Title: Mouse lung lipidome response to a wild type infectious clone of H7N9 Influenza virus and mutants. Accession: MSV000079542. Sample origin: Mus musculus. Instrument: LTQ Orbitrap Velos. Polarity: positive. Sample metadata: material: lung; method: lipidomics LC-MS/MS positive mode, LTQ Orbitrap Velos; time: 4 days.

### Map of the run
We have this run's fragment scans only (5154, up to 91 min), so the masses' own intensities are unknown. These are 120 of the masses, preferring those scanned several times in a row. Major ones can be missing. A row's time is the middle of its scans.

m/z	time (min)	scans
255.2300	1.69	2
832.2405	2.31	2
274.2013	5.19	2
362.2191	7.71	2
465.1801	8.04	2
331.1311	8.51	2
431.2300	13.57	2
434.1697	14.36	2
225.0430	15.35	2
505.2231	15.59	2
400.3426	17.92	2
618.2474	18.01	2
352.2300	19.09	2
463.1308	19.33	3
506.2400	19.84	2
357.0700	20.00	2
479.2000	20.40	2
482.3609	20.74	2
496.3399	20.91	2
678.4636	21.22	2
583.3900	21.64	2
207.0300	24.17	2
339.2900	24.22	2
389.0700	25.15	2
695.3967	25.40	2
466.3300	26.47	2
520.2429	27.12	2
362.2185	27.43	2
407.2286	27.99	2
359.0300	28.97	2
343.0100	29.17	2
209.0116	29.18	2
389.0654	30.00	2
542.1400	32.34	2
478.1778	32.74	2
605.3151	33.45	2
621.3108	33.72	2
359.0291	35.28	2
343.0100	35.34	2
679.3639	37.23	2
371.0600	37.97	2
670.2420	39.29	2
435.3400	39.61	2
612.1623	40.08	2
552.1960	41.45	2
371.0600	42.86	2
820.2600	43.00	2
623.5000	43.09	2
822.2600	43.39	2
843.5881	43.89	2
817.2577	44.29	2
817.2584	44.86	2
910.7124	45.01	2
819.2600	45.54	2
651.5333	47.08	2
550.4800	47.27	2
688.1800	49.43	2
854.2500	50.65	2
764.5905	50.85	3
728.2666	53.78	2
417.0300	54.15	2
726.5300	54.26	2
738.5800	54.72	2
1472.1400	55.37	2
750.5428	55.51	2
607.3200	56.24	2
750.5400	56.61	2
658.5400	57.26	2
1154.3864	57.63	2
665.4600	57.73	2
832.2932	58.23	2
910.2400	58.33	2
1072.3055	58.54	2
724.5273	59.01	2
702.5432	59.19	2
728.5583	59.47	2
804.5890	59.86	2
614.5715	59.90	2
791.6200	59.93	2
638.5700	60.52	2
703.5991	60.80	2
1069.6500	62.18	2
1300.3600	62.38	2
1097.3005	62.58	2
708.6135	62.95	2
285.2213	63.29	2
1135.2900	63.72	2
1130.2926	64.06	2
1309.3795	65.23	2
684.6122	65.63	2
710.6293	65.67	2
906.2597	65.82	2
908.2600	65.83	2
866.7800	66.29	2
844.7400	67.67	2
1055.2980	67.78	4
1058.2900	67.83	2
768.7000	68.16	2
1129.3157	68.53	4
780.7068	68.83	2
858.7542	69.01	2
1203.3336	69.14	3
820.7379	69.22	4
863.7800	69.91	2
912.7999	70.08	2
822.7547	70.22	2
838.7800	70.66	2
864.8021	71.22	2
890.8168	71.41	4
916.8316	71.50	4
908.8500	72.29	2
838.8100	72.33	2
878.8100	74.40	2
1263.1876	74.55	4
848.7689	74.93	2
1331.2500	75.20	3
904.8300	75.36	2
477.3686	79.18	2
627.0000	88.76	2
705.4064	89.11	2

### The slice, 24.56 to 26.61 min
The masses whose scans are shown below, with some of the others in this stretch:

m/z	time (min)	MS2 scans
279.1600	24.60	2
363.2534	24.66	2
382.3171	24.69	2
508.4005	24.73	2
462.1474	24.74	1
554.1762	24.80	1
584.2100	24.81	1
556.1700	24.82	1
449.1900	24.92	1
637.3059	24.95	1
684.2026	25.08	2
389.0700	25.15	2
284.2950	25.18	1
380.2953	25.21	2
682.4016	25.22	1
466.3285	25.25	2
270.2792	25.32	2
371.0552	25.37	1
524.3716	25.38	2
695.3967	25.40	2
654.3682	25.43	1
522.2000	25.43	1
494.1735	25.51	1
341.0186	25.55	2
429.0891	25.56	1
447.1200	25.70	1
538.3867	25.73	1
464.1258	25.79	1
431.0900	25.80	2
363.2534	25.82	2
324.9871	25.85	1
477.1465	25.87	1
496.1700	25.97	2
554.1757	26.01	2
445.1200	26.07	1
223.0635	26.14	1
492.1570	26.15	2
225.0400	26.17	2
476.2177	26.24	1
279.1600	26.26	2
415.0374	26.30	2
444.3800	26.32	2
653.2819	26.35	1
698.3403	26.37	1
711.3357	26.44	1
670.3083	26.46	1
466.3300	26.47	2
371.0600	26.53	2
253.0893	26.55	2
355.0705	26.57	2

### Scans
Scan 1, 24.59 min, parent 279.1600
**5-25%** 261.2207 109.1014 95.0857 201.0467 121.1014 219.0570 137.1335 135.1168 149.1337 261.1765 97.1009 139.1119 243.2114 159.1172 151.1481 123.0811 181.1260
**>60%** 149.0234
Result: Likely formula C16H22O4 ([M+H]+, ion C16H23O4+). A better scan would help confirm this.
Peaks:
  95.0857 C7H11+
  97.1009 C7H13+
  109.1014 C8H13+
  121.1014 C9H13+
  123.0811 C8H11O+
  135.1168 C10H15+
  137.1335 C10H17+
  139.1119 C9H15O+
  149.0234 C8H5O3+
  151.1481 C11H19+
  159.1172 C12H15+

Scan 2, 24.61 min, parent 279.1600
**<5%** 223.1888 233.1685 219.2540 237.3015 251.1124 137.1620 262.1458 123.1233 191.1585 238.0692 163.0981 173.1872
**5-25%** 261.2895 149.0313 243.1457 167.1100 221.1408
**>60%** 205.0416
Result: Tentative composition C16H23O4+. A better scan would help confirm this. Much of the strong signal is not assigned to this ion.

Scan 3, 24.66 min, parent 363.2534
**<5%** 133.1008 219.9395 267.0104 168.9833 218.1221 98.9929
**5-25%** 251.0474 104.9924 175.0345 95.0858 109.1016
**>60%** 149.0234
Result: Likely formula C22H34O4 ([M+H]+, ion C22H35O4+). A better scan would help confirm this.
Peaks:
  95.0858 C7H11+
  109.1016 C8H13+
  133.1008 C10H13+
  149.0234 C8H5O3+

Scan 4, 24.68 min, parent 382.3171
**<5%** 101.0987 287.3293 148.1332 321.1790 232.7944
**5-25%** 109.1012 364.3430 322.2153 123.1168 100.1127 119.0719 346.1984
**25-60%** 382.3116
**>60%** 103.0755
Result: Fragments with one fitting formula: 123.1168 C9H15+, 109.1012 C8H13+, 100.1127 C6H14N+.

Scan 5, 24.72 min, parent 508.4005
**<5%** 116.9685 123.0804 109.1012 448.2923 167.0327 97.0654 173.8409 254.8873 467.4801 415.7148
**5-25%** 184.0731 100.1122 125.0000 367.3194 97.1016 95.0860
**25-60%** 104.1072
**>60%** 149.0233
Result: Fragments with one fitting formula: 104.1072 C5H14NO+, 100.1122 C6H14N+, 97.1016 C7H13+, 95.0860 C7H11+. Commonly read as 104.1072 (choline), though other structures fit.

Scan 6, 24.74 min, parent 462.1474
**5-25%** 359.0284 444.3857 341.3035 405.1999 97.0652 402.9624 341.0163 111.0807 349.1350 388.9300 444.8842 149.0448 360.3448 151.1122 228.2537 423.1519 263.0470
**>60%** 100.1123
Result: Fragments with one fitting formula: 151.1122 C10H15O+, 111.0807 C7H11O+, 100.1123 C6H14N+, 97.0652 C6H9O+.

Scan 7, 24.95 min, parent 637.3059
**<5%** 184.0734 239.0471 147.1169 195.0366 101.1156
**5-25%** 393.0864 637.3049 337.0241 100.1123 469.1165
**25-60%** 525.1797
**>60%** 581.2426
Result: Tentative composition C33H51O8P2+. A better scan would help confirm this.
Ranked candidates for C33H50O8P2 [M+H]+:
  CC(C)(C)c1ccc(OP2(=O)OCC3(CO2)COP(=O)(Oc2ccc(C(C)(C)C)cc2C(C)(C)C)OC3)c(C(C)(C)C)c1, p=0.40
  none of these, p=0.60
Peaks:
  337.0241 C11H15O8P2+
  393.0864 C15H23O8P2+
  469.1165 C21H27O8P2+
  525.1797 C25H35O8P2+
  581.2426 C29H43O8P2+ (loss of C4H8)
  637.3049 C33H51O8P2+ (precursor)

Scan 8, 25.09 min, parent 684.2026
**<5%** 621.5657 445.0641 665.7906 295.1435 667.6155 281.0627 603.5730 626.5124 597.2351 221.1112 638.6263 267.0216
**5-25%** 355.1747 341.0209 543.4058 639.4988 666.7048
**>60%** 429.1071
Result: Reads as siloxane background ion. A better scan would help confirm this.

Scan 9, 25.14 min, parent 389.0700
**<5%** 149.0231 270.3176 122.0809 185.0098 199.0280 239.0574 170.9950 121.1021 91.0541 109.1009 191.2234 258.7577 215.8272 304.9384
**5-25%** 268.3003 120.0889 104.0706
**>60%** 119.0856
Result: Fragments with one fitting formula: 119.0856 C9H11+, 104.0706 C4H10NO2+.

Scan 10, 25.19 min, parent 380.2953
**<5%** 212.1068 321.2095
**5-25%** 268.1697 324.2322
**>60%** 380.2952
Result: Likely formula C26H37NO ([M+H]+, ion C26H38NO+).
Ranked candidates for C26H37NO [M+H]+:
  2-phenyl-N-(2,4,6-tritert-butylphenyl)acetamide, CC(C)(C)c1cc(C(C)(C)C)c(NC(=O)Cc2ccccc2)c(C(C)(C)C)c1, p=0.22
  Cc1ccc(C(=O)Nc2c(C(C)(C)C)cc(C(C)(C)C)cc2C(C)(C)C)cc1 (in silico), p=0.04
  none of these, p=0.74
Peaks:
  212.1068 C14H14NO+
  268.1697 C18H22NO+
  324.2322 C22H30NO+ (loss of C4H8)
  380.2952 C26H38NO+ (precursor)

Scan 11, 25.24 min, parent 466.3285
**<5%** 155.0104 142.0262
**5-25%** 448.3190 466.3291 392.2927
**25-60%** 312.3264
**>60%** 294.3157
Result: Likely formula C23H48NO6P ([M+H]+, ion C23H49NO6P+). Likely class: Glycerophospholipids.
Peaks:
  294.3157 C20H40N+
  312.3264 C20H42NO+
  392.2927 C20H43NO4P+ (loss of C3H6O2)
  448.3190 C23H47NO5P+ (loss of H2O)
  466.3291 C23H49NO6P+ (precursor)

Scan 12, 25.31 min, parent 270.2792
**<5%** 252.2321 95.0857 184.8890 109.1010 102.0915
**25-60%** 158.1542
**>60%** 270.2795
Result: Ion formula C17H36NO+; adduct and structure open.
Ranked candidates for C17H35NO [M+H]+:
  7-methyl-N-octyloctanamide, CCCCCCCCNC(=O)CCCCCC(C)C, p=0.22
  Capsi-amide, CC(=O)NCCCCCCCCCCCCC(C)C, p=0.15
  N-octylnonanamide, CCCCCCCCNC(=O)CCCCCCCC, p=0.13
  N-dodecylpentanamide, CCCCCCCCCCCCNC(=O)CCCC, p=0.09
  none of these, p=0.41
Peaks:
  158.1542 C9H20NO+
  270.2795 C17H36NO+ (precursor)

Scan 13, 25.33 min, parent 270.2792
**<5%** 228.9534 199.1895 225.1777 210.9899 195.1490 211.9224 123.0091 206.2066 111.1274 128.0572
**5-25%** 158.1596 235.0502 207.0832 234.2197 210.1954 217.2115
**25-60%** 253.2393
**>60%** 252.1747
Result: Tentative composition C17H36NO+. Much of the strong signal is not assigned to this ion.

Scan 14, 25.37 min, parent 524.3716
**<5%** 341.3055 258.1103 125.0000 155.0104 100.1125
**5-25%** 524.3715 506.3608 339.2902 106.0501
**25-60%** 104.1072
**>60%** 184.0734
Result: Fragments are those of a lysophosphatidylcholine. Mass fits LPC 18:0, C26H54NO7P, as [M+H]+.
Peaks:
  104.1072 C5H14NO+
  106.0501 C3H8NO3+
  184.0734 C5H15NO4P+
  339.2902 C21H39O3+
  506.3608 C26H53NO6P+ (loss of H2O)
  524.3715 C26H55NO7P+ (precursor)

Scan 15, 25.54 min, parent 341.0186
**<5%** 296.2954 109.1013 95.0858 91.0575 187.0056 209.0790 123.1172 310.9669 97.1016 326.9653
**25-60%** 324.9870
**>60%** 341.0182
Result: Candidate ion formulas, none certain: C12H15Cl2O7+, score 0.10.

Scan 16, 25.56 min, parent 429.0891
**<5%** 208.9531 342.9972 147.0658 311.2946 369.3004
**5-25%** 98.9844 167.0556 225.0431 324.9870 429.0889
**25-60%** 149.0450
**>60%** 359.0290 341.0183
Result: Reads as siloxane background ion.

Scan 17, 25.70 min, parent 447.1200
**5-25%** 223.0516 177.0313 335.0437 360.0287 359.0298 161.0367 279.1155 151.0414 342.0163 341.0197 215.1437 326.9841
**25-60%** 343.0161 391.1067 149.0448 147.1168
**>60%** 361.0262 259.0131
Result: Fragments with one fitting formula: 147.1168 C11H15+.

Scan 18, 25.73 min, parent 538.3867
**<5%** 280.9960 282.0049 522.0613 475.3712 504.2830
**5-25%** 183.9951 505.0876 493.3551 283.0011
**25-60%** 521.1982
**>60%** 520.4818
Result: Tentative composition C27H57NO7P+. Much of the strong signal is not assigned to this ion.

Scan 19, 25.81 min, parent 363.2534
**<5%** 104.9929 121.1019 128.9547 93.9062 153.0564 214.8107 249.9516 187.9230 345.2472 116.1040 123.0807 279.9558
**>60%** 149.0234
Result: Tentative composition C22H35O4+. A better scan would help confirm this.
Peaks:
  149.0234 C8H5O3+

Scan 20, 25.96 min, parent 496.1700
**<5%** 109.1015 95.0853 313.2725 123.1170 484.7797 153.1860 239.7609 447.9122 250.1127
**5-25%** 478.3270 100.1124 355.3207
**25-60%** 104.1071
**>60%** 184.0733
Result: Fragments with one fitting formula: 104.1071 C5H14NO+, 100.1124 C6H14N+. Commonly read as 104.1071 (choline), though other structures fit.

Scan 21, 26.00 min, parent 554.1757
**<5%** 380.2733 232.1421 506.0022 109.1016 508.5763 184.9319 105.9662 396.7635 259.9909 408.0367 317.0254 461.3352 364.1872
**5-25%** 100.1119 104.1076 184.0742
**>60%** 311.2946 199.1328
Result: Fragments with one fitting formula: 104.1076 C5H14NO+, 100.1119 C6H14N+.

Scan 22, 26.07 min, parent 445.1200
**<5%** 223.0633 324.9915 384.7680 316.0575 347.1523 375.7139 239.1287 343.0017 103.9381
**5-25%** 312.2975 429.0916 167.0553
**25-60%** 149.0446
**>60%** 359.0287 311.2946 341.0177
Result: Reads as siloxane background ion.

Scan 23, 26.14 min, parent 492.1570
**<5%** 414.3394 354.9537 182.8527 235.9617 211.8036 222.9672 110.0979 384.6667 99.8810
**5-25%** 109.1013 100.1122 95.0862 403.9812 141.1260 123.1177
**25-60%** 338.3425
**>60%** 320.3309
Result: Fragments with one fitting formula: 123.1177 C9H15+, 109.1013 C8H13+, 100.1122 C6H14N+, 95.0862 C7H11+.

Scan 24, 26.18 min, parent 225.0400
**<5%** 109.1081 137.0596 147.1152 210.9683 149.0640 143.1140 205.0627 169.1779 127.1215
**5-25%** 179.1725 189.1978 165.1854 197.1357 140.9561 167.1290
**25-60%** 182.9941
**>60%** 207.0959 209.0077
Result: Precursor loses C3H6 to 182.9941.

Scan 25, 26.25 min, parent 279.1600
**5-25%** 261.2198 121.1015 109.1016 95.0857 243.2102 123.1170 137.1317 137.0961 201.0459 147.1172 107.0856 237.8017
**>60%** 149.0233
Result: Likely formula C16H22O4 ([M+H]+, ion C16H23O4+). Likely class: Benzene and substituted derivatives.
Peaks:
  95.0857 C7H11+
  107.0856 C8H11+
  109.1016 C8H13+
  121.1015 C9H13+
  123.1170 C9H15+
  137.0961 C9H13O+
  137.1317 C10H17+
  147.1172 C11H15+
  149.0233 C8H5O3+

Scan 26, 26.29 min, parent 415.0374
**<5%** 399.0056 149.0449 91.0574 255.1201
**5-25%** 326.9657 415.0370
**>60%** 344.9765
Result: Reads as inorganic or metal-containing ion.

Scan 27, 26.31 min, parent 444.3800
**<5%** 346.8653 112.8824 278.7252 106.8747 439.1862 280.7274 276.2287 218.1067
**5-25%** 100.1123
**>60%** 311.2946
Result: Candidate ion formulas, none certain: C24H50N3O4+, score 0.36. Fragments with one fitting formula: 100.1123 C6H14N+.

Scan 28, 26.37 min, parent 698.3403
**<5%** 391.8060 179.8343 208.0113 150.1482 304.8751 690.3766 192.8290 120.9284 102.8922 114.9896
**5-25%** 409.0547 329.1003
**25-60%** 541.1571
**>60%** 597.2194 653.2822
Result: Candidate ion formulas, none certain: C38H49N3NaO8+, score 0.10. Precursor loses C2H7N to 653.2822.

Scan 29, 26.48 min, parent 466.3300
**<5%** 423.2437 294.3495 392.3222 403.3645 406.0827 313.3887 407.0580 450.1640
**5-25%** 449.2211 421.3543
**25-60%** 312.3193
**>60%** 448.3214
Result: Likely formula C23H48NO6P ([M+H]+, ion C23H49NO6P+). A better scan would help confirm this.
Peaks:
  448.3214 C23H47NO5P+ (loss of H2O)

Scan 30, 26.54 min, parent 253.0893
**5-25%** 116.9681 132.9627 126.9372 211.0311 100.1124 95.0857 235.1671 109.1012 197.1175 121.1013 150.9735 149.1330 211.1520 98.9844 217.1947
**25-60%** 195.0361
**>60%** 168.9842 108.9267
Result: Fragments with one fitting formula: 149.1330 C11H17+, 121.1013 C9H13+, 109.1012 C8H13+, 95.0857 C7H11+.

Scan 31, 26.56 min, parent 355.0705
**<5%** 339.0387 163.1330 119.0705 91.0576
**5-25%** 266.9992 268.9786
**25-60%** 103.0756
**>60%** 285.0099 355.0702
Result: Reads as siloxane background ion.

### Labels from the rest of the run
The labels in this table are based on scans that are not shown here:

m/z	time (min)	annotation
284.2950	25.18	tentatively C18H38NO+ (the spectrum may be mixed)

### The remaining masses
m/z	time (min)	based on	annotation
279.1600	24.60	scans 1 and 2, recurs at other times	probably C16H22O4 [M+H]+ (perhaps background, or a peak's tail)
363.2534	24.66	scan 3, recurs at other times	probably C22H34O4 [M+H]+ (perhaps background, or a peak's tail)
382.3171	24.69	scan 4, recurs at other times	unlabelled (perhaps background, or a peak's tail)
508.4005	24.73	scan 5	unlabelled
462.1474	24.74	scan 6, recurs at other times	unlabelled (perhaps background, or a peak's tail)
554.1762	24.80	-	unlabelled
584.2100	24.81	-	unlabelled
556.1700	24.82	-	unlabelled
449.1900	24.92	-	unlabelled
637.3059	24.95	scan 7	tentatively C33H51O8P2+
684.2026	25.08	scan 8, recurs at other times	probably a siloxane background ion (perhaps background, or a peak's tail)
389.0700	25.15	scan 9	unlabelled
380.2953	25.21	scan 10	probably C26H37NO [M+H]+
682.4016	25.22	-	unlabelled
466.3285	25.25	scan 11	probably C23H48NO6P [M+H]+
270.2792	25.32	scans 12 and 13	C17H36NO+
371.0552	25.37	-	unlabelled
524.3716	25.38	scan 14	LPC 18:0, C26H54NO7P [M+H]+
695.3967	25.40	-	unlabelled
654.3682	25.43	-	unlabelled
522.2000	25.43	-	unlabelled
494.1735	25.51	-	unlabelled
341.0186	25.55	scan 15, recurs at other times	unlabelled (perhaps background, or a peak's tail)
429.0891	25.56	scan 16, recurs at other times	probably a siloxane background ion (perhaps background, or a peak's tail)
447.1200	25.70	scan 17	unlabelled
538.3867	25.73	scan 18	tentatively C27H57NO7P+ (the spectrum may be mixed)
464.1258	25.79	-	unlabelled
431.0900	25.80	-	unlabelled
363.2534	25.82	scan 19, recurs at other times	tentatively C22H35O4+ (perhaps background, or a peak's tail)
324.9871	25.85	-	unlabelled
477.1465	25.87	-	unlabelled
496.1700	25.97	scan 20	unlabelled
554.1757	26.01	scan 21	unlabelled
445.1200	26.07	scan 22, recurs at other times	probably a siloxane background ion (perhaps background, or a peak's tail)
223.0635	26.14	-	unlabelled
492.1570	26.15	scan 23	unlabelled
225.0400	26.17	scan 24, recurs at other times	unlabelled (perhaps background, or a peak's tail)
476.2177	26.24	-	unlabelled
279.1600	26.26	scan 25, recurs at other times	probably C16H22O4 [M+H]+ (perhaps background, or a peak's tail)
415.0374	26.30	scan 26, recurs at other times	probably an inorganic or metal-containing ion (perhaps background, or a peak's tail)
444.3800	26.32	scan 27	unlabelled
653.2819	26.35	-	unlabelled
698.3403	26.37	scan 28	unlabelled
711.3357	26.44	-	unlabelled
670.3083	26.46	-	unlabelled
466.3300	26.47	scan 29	probably C23H48NO6P [M+H]+
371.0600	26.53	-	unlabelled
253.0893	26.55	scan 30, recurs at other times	unlabelled (perhaps background, or a peak's tail)
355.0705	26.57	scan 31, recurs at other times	probably a siloxane background ion (perhaps background, or a peak's tail)